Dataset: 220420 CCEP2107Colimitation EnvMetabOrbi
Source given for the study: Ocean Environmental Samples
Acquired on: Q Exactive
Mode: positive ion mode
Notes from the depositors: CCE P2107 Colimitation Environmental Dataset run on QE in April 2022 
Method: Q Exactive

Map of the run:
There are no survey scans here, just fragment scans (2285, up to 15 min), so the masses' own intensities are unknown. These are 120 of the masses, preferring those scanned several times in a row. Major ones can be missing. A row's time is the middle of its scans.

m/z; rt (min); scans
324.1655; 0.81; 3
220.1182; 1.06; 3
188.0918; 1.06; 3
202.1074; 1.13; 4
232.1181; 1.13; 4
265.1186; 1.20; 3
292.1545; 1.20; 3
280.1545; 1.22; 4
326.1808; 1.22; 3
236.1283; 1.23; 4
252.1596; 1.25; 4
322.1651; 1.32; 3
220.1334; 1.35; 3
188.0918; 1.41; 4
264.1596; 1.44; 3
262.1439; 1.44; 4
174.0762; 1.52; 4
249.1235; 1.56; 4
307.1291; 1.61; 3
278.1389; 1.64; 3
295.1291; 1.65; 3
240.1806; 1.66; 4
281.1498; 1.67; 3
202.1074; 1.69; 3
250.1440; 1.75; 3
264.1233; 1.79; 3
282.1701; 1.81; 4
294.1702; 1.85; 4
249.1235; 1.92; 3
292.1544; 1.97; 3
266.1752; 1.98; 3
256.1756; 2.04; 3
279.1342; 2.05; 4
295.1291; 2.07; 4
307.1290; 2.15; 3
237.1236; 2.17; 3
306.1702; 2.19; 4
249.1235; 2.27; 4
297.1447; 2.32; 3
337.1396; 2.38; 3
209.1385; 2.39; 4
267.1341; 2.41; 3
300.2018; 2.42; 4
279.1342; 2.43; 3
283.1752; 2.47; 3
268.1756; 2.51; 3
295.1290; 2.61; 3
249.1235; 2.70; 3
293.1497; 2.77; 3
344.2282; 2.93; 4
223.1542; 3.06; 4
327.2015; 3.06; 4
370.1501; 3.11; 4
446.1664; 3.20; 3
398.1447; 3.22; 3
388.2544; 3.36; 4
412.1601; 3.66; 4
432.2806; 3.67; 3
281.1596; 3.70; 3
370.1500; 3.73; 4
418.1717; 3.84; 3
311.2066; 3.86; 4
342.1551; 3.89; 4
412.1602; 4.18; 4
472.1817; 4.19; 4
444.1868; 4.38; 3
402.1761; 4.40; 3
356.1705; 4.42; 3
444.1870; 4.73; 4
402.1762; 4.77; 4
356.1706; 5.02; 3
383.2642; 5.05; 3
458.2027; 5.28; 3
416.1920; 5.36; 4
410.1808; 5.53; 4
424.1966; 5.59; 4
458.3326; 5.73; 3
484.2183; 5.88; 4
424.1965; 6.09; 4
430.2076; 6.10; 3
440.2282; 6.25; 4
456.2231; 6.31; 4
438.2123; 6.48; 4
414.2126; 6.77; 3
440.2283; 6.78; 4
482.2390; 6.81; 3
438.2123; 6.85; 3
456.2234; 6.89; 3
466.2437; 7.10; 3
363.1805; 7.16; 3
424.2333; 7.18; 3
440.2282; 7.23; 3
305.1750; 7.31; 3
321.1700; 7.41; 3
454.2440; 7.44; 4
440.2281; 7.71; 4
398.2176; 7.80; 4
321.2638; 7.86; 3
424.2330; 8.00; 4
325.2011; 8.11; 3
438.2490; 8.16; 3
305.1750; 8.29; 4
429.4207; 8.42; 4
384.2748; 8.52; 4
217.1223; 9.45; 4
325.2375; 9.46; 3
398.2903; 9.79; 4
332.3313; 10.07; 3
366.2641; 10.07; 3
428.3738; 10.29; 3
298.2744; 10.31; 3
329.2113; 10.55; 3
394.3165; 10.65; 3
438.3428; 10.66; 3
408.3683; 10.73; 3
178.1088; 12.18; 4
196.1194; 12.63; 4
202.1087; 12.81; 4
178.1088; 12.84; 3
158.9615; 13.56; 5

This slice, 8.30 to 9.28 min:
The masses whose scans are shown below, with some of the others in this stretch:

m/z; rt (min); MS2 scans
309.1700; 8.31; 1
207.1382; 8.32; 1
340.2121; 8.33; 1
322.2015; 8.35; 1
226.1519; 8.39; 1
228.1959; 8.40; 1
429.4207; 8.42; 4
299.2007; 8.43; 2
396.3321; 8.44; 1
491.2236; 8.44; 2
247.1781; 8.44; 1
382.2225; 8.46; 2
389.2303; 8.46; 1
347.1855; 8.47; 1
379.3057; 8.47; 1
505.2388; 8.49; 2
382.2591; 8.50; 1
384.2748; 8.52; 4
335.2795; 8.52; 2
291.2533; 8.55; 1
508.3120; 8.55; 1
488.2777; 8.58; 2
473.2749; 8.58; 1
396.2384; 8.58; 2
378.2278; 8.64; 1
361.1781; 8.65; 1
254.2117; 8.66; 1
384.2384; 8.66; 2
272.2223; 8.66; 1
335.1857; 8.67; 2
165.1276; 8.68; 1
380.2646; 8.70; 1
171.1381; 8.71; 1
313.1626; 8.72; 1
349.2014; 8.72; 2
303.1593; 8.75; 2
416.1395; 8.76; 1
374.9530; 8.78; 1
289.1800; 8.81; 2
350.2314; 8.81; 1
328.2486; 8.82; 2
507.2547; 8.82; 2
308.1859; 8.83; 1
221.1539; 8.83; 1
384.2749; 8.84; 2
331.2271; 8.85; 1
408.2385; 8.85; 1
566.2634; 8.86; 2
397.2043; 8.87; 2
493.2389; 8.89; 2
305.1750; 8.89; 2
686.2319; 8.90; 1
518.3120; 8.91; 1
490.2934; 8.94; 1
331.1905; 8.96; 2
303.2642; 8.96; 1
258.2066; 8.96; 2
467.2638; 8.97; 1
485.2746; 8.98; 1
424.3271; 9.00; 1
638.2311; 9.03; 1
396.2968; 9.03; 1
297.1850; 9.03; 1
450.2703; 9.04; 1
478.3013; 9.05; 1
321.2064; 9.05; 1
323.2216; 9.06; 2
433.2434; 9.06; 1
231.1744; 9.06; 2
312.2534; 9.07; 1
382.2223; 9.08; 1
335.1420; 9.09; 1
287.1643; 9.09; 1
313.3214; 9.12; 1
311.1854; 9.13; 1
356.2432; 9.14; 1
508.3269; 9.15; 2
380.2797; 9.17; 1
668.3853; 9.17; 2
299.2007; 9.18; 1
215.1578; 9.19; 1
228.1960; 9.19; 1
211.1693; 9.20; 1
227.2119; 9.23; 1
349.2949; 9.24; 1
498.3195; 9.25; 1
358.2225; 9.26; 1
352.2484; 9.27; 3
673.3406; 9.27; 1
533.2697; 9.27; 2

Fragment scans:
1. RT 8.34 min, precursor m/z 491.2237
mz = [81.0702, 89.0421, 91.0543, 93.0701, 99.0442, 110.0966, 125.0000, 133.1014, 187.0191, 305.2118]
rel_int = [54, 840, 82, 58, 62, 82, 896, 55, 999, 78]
Small ions: 133.1014 C10H13+, 110.0966 C7H12N+, 99.0442 C5H7O2+, 93.0701 C7H9+, 91.0543 C7H7+, 81.0702 C6H9+.

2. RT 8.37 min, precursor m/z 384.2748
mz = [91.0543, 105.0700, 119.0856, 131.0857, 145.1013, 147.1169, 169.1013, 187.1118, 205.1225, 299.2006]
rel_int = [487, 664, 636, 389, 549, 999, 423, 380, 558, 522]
C21H38NO5+; most likely C21H34O5 as [M+NH4]+. No structure assigned.
Assigned peaks: 91.0543 C7H7+; 105.0700 C8H9+; 119.0856 C9H11+; 131.0857 C10H11+; 145.1013 C11H13+; 147.1169 C11H15+; 169.1013 C13H13+; 187.1118 C13H15O+; 205.1225 C13H17O2+; 299.2006 C20H27O2+

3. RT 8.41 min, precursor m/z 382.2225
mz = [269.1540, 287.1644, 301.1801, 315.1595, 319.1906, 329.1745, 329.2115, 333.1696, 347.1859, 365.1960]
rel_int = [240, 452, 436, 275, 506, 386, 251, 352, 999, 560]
C20H32NO6+; most likely C20H28O6 as [M+NH4]+. No structure assigned.
Assigned peaks: 269.1540 C18H21O2+; 287.1644 C18H23O3+; 301.1801 C19H25O3+; 315.1595 C19H23O4+; 319.1906 C19H27O4+ (loss of CH5NO2); 329.1745 C20H25O4+ (loss of 2 H2O + NH3); 333.1696 C19H25O5+; 347.1859 C20H27O5+ (loss of H2O + NH3); 365.1960 C20H29O6+ (loss of NH3)

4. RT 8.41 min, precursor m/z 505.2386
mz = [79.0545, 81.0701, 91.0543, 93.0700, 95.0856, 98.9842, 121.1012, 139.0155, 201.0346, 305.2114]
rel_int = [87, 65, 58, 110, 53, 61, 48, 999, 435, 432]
Small ions: 95.0856 C7H11+, 93.0700 C7H9+, 91.0543 C7H7+, 81.0701 C6H9+, 79.0545 C6H7+.

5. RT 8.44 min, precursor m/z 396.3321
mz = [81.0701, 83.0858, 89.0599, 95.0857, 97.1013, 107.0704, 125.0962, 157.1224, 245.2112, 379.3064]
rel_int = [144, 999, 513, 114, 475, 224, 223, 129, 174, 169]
Ion formula probably C20H46NO6+.
Possible structures for C20H42O6 [M+NH4]+ (probability): 2-[2-[2-[2-(2-decoxyethoxy)ethoxy]ethoxy]ethoxy]ethanol, CCCCCCCCCCOCCOCCOCCOCCOCCO, p=0.09; CCCCCCCCCCC(O)COCCOCCOCCOCCO, p=0.05; other, p=0.86
Assigned peaks: 81.0701 C6H9+; 83.0858 C6H11+; 89.0599 C4H9O2+; 95.0857 C7H11+; 97.1013 C7H13+; 107.0704 C4H11O3+; 125.0962 C8H13O+; 157.1224 C9H17O2+; 379.3064 C20H43O6+ (loss of NH3)

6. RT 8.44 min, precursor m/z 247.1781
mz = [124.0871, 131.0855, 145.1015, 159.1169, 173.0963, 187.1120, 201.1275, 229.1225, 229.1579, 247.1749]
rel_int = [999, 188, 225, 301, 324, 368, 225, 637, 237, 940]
Unassigned.

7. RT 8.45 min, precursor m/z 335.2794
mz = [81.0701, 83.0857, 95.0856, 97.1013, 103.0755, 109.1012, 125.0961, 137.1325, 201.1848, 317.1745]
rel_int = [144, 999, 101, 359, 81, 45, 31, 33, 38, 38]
C18H39O5+; most likely C18H38O5 as [M+H]+. No structure assigned.
Assigned peaks: 81.0701 C6H9+; 83.0857 C6H11+; 95.0856 C7H11+; 97.1013 C7H13+; 103.0755 C5H11O2+; 109.1012 C8H13+

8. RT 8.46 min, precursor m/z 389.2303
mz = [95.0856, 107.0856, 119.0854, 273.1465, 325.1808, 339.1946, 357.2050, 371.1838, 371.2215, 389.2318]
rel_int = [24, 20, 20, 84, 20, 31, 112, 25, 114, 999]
Elutes with scan 2, and the two masses fit one molecule, C21H34O5, as [M+NH4]+ there and [M+Na]+ here. The ion is then C21H34NaO5+.
Possible structures for C21H34O5 [M+Na]+ (probability): Prostaglandin E2 methyl ester, CCCCCC(O)C=CC1C(O)CC(=O)C1CC=CCCCC(=O)OC, p=0.19; Prostaglandin D2 methyl ester, CCCCCC(O)C=CC1C(=O)CC(O)C1CC=CCCCC(=O)OC, p=0.07; other, p=0.74
Assigned peaks: 95.0856 C7H11+; 107.0856 C8H11+; 119.0854 C9H11+; 273.1465 C15H22NaO3+ (loss of C6H12O2); 357.2050 C20H30NaO4+ (loss of CH4O); 389.2318 precursor

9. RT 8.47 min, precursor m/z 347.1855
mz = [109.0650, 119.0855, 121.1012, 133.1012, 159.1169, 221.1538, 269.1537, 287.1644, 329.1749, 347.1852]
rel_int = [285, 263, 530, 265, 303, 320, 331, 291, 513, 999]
Ion formula C20H27O5+; adduct and structure open.
Assigned peaks: 109.0650 C7H9O+; 119.0855 C9H11+; 121.1012 C9H13+; 133.1012 C10H13+; 159.1169 C12H15+ (loss of C8H12O5); 221.1538 C14H21O2+ (loss of C6H6O3); 269.1537 C18H21O2+ (loss of C2H6O3); 287.1644 C18H23O3+ (loss of C2H4O2); 329.1749 C20H25O4+ (loss of H2O); 347.1852 precursor

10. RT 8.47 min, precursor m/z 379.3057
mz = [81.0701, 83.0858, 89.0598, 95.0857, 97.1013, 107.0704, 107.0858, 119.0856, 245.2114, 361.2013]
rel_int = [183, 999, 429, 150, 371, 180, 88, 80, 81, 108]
Ion formula probably C20H43O6+.
Assigned peaks: 81.0701 C6H9+; 83.0858 C6H11+; 89.0598 C4H9O2+; 95.0857 C7H11+; 97.1013 C7H13+; 107.0704 C4H11O3+; 107.0858 C8H11+; 119.0856 C9H11+; 245.2114 C14H29O3+ (loss of C6H14O3)

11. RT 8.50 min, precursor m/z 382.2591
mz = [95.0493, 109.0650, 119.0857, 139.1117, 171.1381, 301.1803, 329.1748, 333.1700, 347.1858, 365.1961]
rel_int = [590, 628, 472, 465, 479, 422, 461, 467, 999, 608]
C21H36NO5+; most likely C21H32O5 as [M+NH4]+. No structure assigned.
Assigned peaks: 95.0493 C6H7O+; 109.0650 C7H9O+; 119.0857 C9H11+; 139.1117 C9H15O+; 171.1381 C10H19O2+; 301.1803 C19H25O3+

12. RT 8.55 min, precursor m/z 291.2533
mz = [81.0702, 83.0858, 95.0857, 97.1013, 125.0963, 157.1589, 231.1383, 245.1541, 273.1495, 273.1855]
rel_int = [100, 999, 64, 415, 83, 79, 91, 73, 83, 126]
C16H35O4+; most likely C16H34O4 as [M+H]+. No structure assigned.
Assigned peaks: 81.0702 C6H9+; 83.0858 C6H11+; 95.0857 C7H11+; 97.1013 C7H13+; 125.0963 C8H13O+; 157.1589 C10H21O+ (loss of C6H14O3)

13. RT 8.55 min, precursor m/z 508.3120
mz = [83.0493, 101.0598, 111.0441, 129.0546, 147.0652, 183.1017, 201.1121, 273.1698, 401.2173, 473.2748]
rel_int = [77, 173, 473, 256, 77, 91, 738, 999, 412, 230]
C24H46NO10+; most likely C24H42O10 as [M+NH4]+. No structure assigned.
Possible structures for C24H42O10 [M+NH4]+ (probability): O=C(CCCCC(=O)OCCCCOC(=O)CCCCC(=O)OCCCCO)OCCCCO, p=0.40; other, p=0.60
Assigned peaks: 83.0493 C5H7O+; 101.0598 C5H9O2+; 111.0441 C6H7O2+; 129.0546 C6H9O3+; 147.0652 C6H11O4+; 183.1017 C10H15O3+; 201.1121 C10H17O4+; 273.1698 C14H25O5+; 473.2748 C24H41O9+ (loss of H2O + NH3)

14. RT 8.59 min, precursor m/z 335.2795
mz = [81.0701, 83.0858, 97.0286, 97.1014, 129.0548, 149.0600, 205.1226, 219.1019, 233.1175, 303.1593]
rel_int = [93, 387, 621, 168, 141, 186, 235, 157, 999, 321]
Ion formula probably C18H39O5+.

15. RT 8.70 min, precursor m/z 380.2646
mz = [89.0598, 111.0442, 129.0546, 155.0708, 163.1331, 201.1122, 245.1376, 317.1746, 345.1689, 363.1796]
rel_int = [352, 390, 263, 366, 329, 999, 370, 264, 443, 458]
C18H38NO7+; most likely C18H34O7 as [M+NH4]+. No structure assigned.
Assigned peaks: 89.0598 C4H9O2+; 111.0442 C6H7O2+; 129.0546 C6H9O3+; 155.0708 C8H11O3+; 163.1331 C8H19O3+; 201.1122 C10H17O4+

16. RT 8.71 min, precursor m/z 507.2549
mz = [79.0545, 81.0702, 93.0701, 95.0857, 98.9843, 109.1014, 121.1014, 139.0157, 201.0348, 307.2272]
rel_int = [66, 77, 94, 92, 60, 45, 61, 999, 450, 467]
Small ions: 121.1014 C9H13+, 95.0857 C7H11+, 93.0701 C7H9+, 81.0702 C6H9+, 79.0545 C6H7+.

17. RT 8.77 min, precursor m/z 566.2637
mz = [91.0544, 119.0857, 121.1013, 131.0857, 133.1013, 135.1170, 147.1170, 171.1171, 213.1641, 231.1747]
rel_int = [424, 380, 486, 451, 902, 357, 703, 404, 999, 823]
A weak lead: SQMG 16:4, C25H40O11S, [M+NH4]+.
Assigned peaks: 91.0544 C7H7+; 119.0857 C9H11+; 121.1013 C9H13+; 131.0857 C10H11+; 133.1013 C10H13+; 135.1170 C10H15+; 147.1170 C11H15+; 171.1171 C13H15+; 213.1641 C16H21+; 231.1747 C16H23O+

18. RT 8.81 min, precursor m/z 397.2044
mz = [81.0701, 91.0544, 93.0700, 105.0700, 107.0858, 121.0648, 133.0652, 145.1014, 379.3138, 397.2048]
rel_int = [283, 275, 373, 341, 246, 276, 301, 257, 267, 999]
Small ions: 145.1014 C11H13+, 121.0648 C8H9O+, 107.0858 C8H11+, 105.0700 C8H9+, 93.0700 C7H9+, 91.0544 C7H7+, 81.0701 C6H9+. Commonly read as 91.0544 (benzyl or tropylium), though other structures fit. Candidate ion formulas, none certain: C24H30ClN2O+, score 0.42; C21H33O5S+, score 0.22.

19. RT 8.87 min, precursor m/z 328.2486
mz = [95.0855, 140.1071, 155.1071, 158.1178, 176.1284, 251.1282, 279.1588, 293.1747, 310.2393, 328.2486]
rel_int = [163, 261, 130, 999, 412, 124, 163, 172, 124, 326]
[M+H]+ of C18H33NO4; probably CC(C)CC1NC(=O)CCCCCCCC(C)OC(=O)CC1O or a near isomer.
Assigned peaks: 95.0855 C7H11+; 140.1071 C8H14NO+ (loss of C10H20O3); 155.1071 C9H15O2+ (loss of C9H19NO2); 158.1178 C8H16NO2+ (loss of C10H18O2); 176.1284 C8H18NO3+ (loss of C10H16O); 328.2486 precursor

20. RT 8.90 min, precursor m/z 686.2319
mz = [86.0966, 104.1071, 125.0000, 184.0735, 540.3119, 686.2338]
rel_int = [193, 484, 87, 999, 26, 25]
Small ions: 104.1071 C5H14NO+, 86.0966 C5H12N+. Commonly read as 104.1071 (choline), though other structures fit.

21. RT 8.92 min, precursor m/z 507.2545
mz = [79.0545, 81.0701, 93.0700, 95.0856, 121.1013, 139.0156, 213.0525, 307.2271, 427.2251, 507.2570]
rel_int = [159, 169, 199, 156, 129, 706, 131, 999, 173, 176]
Small ions: 121.1013 C9H13+, 95.0856 C7H11+, 93.0700 C7H9+, 81.0701 C6H9+, 79.0545 C6H7+.

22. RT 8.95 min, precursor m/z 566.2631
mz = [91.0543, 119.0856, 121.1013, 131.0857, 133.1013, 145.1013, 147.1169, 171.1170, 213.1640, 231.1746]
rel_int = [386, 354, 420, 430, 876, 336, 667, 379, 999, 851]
A weak lead: SQMG 16:4, C25H40O11S, [M+NH4]+.
Assigned peaks: 91.0543 C7H7+; 119.0856 C9H11+; 121.1013 C9H13+; 131.0857 C10H11+; 133.1013 C10H13+; 145.1013 C11H13+; 147.1169 C11H15+; 171.1170 C13H15+; 213.1640 C16H21+; 231.1746 C16H23O+

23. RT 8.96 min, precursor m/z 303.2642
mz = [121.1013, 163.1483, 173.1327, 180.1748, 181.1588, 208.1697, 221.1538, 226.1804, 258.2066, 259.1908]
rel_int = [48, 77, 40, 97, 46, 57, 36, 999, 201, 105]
Ion formula probably C16H35N2O3+.
Assigned peaks: 121.1013 C9H13+; 163.1483 C12H19+; 208.1697 C13H22NO+; 226.1804 C13H24NO2+; 258.2066 C14H28NO3+ (loss of C2H7N)

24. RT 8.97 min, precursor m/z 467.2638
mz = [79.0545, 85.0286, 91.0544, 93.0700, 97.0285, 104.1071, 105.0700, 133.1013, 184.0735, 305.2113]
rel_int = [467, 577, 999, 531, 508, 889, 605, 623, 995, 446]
Precursor loses C6H10O5 to 305.2113. Small ions: 133.1013 C10H13+, 105.0700 C8H9+, 104.1071 C5H14NO+, 97.0285 C5H5O2+, 93.0700 C7H9+, 91.0544 C7H7+, 85.0286 C4H5O2+, 79.0545 C6H7+. Commonly read as 104.1071 (choline), 91.0544 (benzyl or tropylium), though other structures fit.

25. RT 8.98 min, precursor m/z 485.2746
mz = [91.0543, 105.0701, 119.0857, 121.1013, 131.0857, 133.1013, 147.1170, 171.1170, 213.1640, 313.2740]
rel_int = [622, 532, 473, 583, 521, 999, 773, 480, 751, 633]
A weak lead: MGMG 16:4, C25H40O9, [M+H]+.
Assigned peaks: 91.0543 C7H7+; 105.0701 C8H9+; 119.0857 C9H11+; 121.1013 C9H13+; 131.0857 C10H11+; 133.1013 C10H13+; 147.1170 C11H15+; 171.1170 C13H15+; 213.1640 C16H21+; 313.2740 C19H37O3+ (loss of C6H4O6)

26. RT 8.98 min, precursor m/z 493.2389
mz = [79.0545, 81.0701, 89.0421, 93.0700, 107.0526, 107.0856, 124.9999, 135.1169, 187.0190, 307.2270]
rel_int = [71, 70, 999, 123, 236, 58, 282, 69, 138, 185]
Small ions: 135.1169 C10H15+, 107.0856 C8H11+, 93.0700 C7H9+, 81.0701 C6H9+, 79.0545 C6H7+.

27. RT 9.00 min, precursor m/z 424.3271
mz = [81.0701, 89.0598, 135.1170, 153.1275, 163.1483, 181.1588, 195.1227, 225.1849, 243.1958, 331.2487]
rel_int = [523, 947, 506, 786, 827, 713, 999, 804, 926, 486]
C21H46NO7+; most likely C21H42O7 as [M+NH4]+. No structure assigned. Likely class: Organooxygen compounds. A better scan would help confirm this.
Possible structures for C21H42O7 [M+NH4]+ (probability): C=CCOCC(C)OCC(C)OCC(C)OCC(C)OCC(C)OCC(C)O, p=0.26; other, p=0.74
Assigned peaks: 81.0701 C6H9+; 89.0598 C4H9O2+; 135.1170 C10H15+; 153.1275 C10H17O+; 163.1483 C12H19+; 181.1588 C12H21O+; 195.1227 C8H19O5+; 225.1849 C14H25O2+; 331.2487 C18H35O5+

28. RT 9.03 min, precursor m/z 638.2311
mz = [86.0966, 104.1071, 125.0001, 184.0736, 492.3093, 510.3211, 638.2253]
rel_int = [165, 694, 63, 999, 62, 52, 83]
Small ions: 104.1071 C5H14NO+, 86.0966 C5H12N+. Commonly read as 104.1071 (choline), though other structures fit.

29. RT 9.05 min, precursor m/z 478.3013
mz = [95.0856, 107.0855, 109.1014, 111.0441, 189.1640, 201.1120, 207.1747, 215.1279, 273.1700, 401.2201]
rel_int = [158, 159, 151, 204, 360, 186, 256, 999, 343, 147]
C23H44NO9+; most likely C23H40O9 as [M+NH4]+. No structure assigned.
Assigned peaks: 95.0856 C7H11+; 107.0855 C8H11+; 109.1014 C8H13+; 111.0441 C6H7O2+; 189.1640 C14H21+; 201.1120 C10H17O4+; 207.1747 C14H23O+; 215.1279 C11H19O4+; 273.1700 C14H25O5+

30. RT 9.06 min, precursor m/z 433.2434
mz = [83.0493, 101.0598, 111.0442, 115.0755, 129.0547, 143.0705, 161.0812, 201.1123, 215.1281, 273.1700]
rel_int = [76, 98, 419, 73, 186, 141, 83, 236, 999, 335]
C21H37O9+; most likely C21H36O9 as [M+H]+. No structure assigned.
Assigned peaks: 83.0493 C5H7O+; 101.0598 C5H9O2+; 111.0442 C6H7O2+; 115.0755 C6H11O2+; 129.0547 C6H9O3+; 143.0705 C7H11O3+; 161.0812 C7H13O4+; 201.1123 C10H17O4+; 215.1281 C11H19O4+; 273.1700 C14H25O5+ (loss of C7H12O4)

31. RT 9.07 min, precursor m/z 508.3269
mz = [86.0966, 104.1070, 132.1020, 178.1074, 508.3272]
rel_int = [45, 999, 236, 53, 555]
[M+H]+ of C28H45NO7; probably CCC=CCC=CCC=CCC=CCC=CCC(=O)OCC(O)COC(OCC[N+](C)(C)C)C(=O)[O-] or a near isomer.
Assigned peaks: 86.0966 C5H12N+; 104.1070 C5H14NO+; 132.1020 C6H14NO2+; 178.1074 C7H16NO4+; 508.3272 precursor

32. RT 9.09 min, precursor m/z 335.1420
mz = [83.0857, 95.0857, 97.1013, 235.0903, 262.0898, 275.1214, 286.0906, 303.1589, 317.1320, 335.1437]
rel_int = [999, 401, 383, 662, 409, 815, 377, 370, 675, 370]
Precursor loses H2O to 317.1320, C2H4O2 to 275.1214. Candidate ion formulas, none certain: C17H23N2O3S+, score 0.68. The first would be C17H22N2O3S as [M+H]+. If C17H23N2O3S+: fragment formulas: 317.1320 C17H21N2O2S+, 286.0906 C16H16NO2S+, 275.1214 C15H19N2OS+, 262.0898 C14H16NO2S+, 235.0903 C12H15N2OS+, 97.1013 C7H13+, 95.0857 C7H11+, 83.0857 C6H11+.

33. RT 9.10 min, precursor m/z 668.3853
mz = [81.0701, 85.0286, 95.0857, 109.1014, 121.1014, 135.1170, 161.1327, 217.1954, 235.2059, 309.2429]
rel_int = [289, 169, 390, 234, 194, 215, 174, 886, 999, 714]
Ion formula probably C31H58NO14+.
Assigned peaks: 81.0701 C6H9+; 85.0286 C4H5O2+; 95.0857 C7H11+; 109.1014 C8H13+; 121.1014 C9H13+; 135.1170 C10H15+; 161.1327 C12H17+; 217.1954 C16H25+; 235.2059 C16H27O+; 309.2429 C19H33O3+

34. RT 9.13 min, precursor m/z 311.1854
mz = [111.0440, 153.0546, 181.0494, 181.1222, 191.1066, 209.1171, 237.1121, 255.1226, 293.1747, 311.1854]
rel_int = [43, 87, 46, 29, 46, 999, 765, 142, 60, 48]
Ion formula probably C17H27O5+.
Assigned peaks: 111.0440 C6H7O2+; 153.0546 C8H9O3+ (loss of C9H18O2); 181.0494 C9H9O4+ (loss of C8H18O); 191.1066 C12H15O2+ (loss of C5H12O3); 209.1171 C12H17O3+ (loss of C5H10O2); 237.1121 C13H17O4+ (loss of C4H10O); 255.1226 C13H19O5+ (loss of C4H8); 293.1747 C17H25O4+ (loss of H2O); 311.1854 precursor

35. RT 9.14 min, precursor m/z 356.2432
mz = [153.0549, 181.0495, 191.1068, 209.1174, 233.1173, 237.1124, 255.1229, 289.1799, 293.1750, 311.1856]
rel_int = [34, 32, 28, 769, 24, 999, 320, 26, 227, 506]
C19H34NO5+; most likely C19H30O5 as [M+NH4]+. No structure assigned.
Assigned peaks: 209.1174 C12H17O3+ (loss of C7H17NO2); 255.1229 C13H19O5+ (loss of C6H15N); 293.1750 C17H25O4+; 311.1856 C17H27O5+ (loss of C2H7N)

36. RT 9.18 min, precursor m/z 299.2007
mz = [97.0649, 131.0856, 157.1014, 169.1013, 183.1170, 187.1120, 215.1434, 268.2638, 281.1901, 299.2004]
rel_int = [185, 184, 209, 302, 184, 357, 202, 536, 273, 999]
Ion formula C20H27O2+; adduct and structure open.
Assigned peaks: 97.0649 C6H9O+; 131.0856 C10H11+ (loss of C10H16O2); 157.1014 C12H13+ (loss of C8H14O2); 169.1013 C13H13+ (loss of C7H14O2); 183.1170 C14H15+ (loss of C6H12O2); 187.1120 C13H15O+ (loss of C7H12O); 215.1434 C15H19O+ (loss of C5H8O); 281.1901 C20H25O+ (loss of H2O); 299.2004 precursor

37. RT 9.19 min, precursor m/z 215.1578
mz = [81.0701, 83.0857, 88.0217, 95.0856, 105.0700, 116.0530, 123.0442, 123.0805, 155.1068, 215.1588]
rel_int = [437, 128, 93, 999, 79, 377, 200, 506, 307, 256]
C11H23N2S+; most likely C11H22N2S as [M+H]+. No structure assigned.
Possible structures for C11H22N2S [M+H]+ (probability): 3-cyclohexyl-1,1-diethylthiourea, CCN(CC)C(=S)NC1CCCCC1, p=0.10; other, p=0.90
Assigned peaks: 81.0701 C6H9+ (loss of C5H14N2S); 83.0857 C6H11+ (loss of C5H12N2S); 88.0217 C3H6NS+ (loss of C8H17N); 95.0856 C7H11+ (loss of C4H12N2S); 105.0700 C8H9+; 116.0530 C5H10NS+ (loss of C6H13N); 215.1588 precursor

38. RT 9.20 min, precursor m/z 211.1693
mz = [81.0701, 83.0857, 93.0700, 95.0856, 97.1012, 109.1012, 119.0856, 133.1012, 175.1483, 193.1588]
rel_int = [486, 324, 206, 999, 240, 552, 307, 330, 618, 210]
Likely the lipid FA 13:1;O (C13H24O3, [M+H-H2O]+).
Assigned peaks: 81.0701 C6H9+ (loss of C7H14O2); 83.0857 C6H11+ (loss of C7H12O2); 93.0700 C7H9+ (loss of C6H14O2); 95.0856 C7H11+ (loss of C6H12O2); 97.1012 C7H13+ (loss of C6H10O2); 109.1012 C8H13+ (loss of C5H10O2); 133.1012 C10H13+; 175.1483 C13H19+ (loss of 2 H2O); 193.1588 C13H21O+ (loss of H2O)

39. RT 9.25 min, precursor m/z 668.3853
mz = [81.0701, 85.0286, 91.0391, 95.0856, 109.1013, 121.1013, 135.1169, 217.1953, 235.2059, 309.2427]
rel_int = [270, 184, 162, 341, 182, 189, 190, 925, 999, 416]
Ion formula probably C31H58NO14+.
Assigned peaks: 81.0701 C6H9+; 85.0286 C4H5O2+; 91.0391 C3H7O3+; 95.0856 C7H11+; 109.1013 C8H13+; 121.1013 C9H13+; 135.1169 C10H15+; 217.1953 C16H25+; 235.2059 C16H27O+; 309.2427 C19H33O3+

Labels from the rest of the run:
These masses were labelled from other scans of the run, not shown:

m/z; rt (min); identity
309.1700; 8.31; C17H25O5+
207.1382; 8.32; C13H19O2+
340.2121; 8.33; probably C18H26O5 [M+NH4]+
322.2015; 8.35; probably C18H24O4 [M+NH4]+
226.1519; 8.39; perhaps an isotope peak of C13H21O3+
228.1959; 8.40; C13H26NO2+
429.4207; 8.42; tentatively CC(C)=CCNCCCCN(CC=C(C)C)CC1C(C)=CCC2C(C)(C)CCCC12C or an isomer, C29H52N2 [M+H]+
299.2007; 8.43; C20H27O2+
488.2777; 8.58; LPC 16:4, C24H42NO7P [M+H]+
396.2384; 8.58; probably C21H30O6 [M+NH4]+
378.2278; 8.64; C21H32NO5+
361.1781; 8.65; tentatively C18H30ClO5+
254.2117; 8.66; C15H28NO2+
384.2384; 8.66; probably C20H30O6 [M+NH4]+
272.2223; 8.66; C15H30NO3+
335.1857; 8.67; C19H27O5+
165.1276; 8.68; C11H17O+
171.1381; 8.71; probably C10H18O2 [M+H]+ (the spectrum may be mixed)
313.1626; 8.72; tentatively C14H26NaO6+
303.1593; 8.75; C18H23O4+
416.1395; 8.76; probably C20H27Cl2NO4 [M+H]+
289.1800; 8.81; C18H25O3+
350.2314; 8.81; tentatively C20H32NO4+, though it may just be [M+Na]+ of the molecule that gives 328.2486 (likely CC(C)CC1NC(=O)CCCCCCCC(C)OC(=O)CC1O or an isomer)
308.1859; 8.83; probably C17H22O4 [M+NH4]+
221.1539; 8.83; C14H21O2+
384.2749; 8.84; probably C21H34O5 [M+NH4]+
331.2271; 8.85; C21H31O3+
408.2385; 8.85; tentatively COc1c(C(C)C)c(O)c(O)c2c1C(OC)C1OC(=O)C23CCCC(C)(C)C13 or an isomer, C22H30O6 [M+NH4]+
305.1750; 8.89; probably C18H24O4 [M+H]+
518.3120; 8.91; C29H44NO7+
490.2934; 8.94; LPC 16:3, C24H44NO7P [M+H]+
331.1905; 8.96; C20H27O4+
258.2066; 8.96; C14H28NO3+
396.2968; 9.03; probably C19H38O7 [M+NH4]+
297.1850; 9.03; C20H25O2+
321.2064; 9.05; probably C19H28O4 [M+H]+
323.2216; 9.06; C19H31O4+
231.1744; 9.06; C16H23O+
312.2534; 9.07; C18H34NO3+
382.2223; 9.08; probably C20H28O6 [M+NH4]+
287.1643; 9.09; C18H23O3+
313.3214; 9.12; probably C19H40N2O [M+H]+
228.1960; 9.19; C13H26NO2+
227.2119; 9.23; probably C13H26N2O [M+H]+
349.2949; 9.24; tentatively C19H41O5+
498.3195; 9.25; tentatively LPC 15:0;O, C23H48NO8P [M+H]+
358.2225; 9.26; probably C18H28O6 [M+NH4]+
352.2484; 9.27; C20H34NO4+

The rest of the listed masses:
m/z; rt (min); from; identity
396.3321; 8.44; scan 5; tentatively C20H46NO6+
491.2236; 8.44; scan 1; not assigned
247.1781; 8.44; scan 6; not assigned
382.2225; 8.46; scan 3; probably C20H28O6 [M+NH4]+
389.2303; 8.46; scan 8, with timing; probably [M+Na]+ of the molecule that gives 384.2748 (C21H34O5)
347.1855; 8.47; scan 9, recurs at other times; C20H27O5+ (perhaps background, or a peak's tail)
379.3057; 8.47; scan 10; tentatively C20H43O6+
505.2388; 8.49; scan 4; not assigned
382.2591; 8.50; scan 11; probably C21H32O5 [M+NH4]+
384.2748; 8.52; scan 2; probably C21H34O5 [M+NH4]+
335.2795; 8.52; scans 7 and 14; probably C18H38O5 [M+H]+
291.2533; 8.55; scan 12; probably C16H34O4 [M+H]+
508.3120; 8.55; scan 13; probably C24H42O10 [M+NH4]+
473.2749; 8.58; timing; probably [M+H-H2O]+ of the molecule that gives 508.3120 (C24H42O10)
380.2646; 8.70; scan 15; probably C18H34O7 [M+NH4]+
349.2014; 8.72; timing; probably [M+H-H2O]+ of the molecule that gives 384.2384 (C20H30O6)
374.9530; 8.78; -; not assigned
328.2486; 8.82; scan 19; likely CC(C)CC1NC(=O)CCCCCCCC(C)OC(=O)CC1O or an isomer, C18H33NO4 [M+H]+
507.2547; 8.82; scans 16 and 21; not assigned
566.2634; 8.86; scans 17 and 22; tentatively SQMG 16:4, C25H40O11S [M+NH4]+
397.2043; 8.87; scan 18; not assigned
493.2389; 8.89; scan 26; not assigned
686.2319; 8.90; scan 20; not assigned
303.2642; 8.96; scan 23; tentatively C16H35N2O3+
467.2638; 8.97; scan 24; not assigned
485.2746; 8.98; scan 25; tentatively MGMG 16:4, C25H40O9 [M+H]+
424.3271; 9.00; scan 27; probably C21H42O7 [M+NH4]+
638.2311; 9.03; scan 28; not assigned
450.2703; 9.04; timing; probably [M+NH4]+ of the molecule that gives 433.2434 (C21H36O9)
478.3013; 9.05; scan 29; probably C23H40O9 [M+NH4]+
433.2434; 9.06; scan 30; probably C21H36O9 [M+H]+
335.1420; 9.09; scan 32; not assigned
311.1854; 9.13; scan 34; tentatively C17H27O5+
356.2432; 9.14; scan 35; probably C19H30O5 [M+NH4]+
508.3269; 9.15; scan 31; likely CCC=CCC=CCC=CCC=CCC=CCC(=O)OCC(O)COC(OCC[N+](C)(C)C)C(=O)[O-] or an isomer, C28H45NO7 [M+H]+
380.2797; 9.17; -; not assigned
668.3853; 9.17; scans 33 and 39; tentatively C31H58NO14+
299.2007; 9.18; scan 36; C20H27O2+
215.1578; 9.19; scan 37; probably C11H22N2S [M+H]+
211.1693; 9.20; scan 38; likely FA 13:1;O, C13H24O3 [M+H-H2O]+
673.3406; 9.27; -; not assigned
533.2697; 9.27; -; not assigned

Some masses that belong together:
- At 8.52 min, 2 masses probably come from one molecule, C21H34O5: 384.2748 [M+NH4]+ and 389.2303 [M+Na]+.
- At 8.55 min, 2 masses probably come from one molecule, C24H42O10: 508.3120 [M+NH4]+ and 473.2749 [M+H-H2O]+.
- At 8.66 min, 2 masses probably come from one molecule, C20H30O6: 384.2384 [M+NH4]+ and 349.2014 [M+H-H2O]+.
- At 9.06 min, 2 masses probably come from one molecule, C21H36O9: 433.2434 [M+H]+ and 450.2703 [M+NH4]+.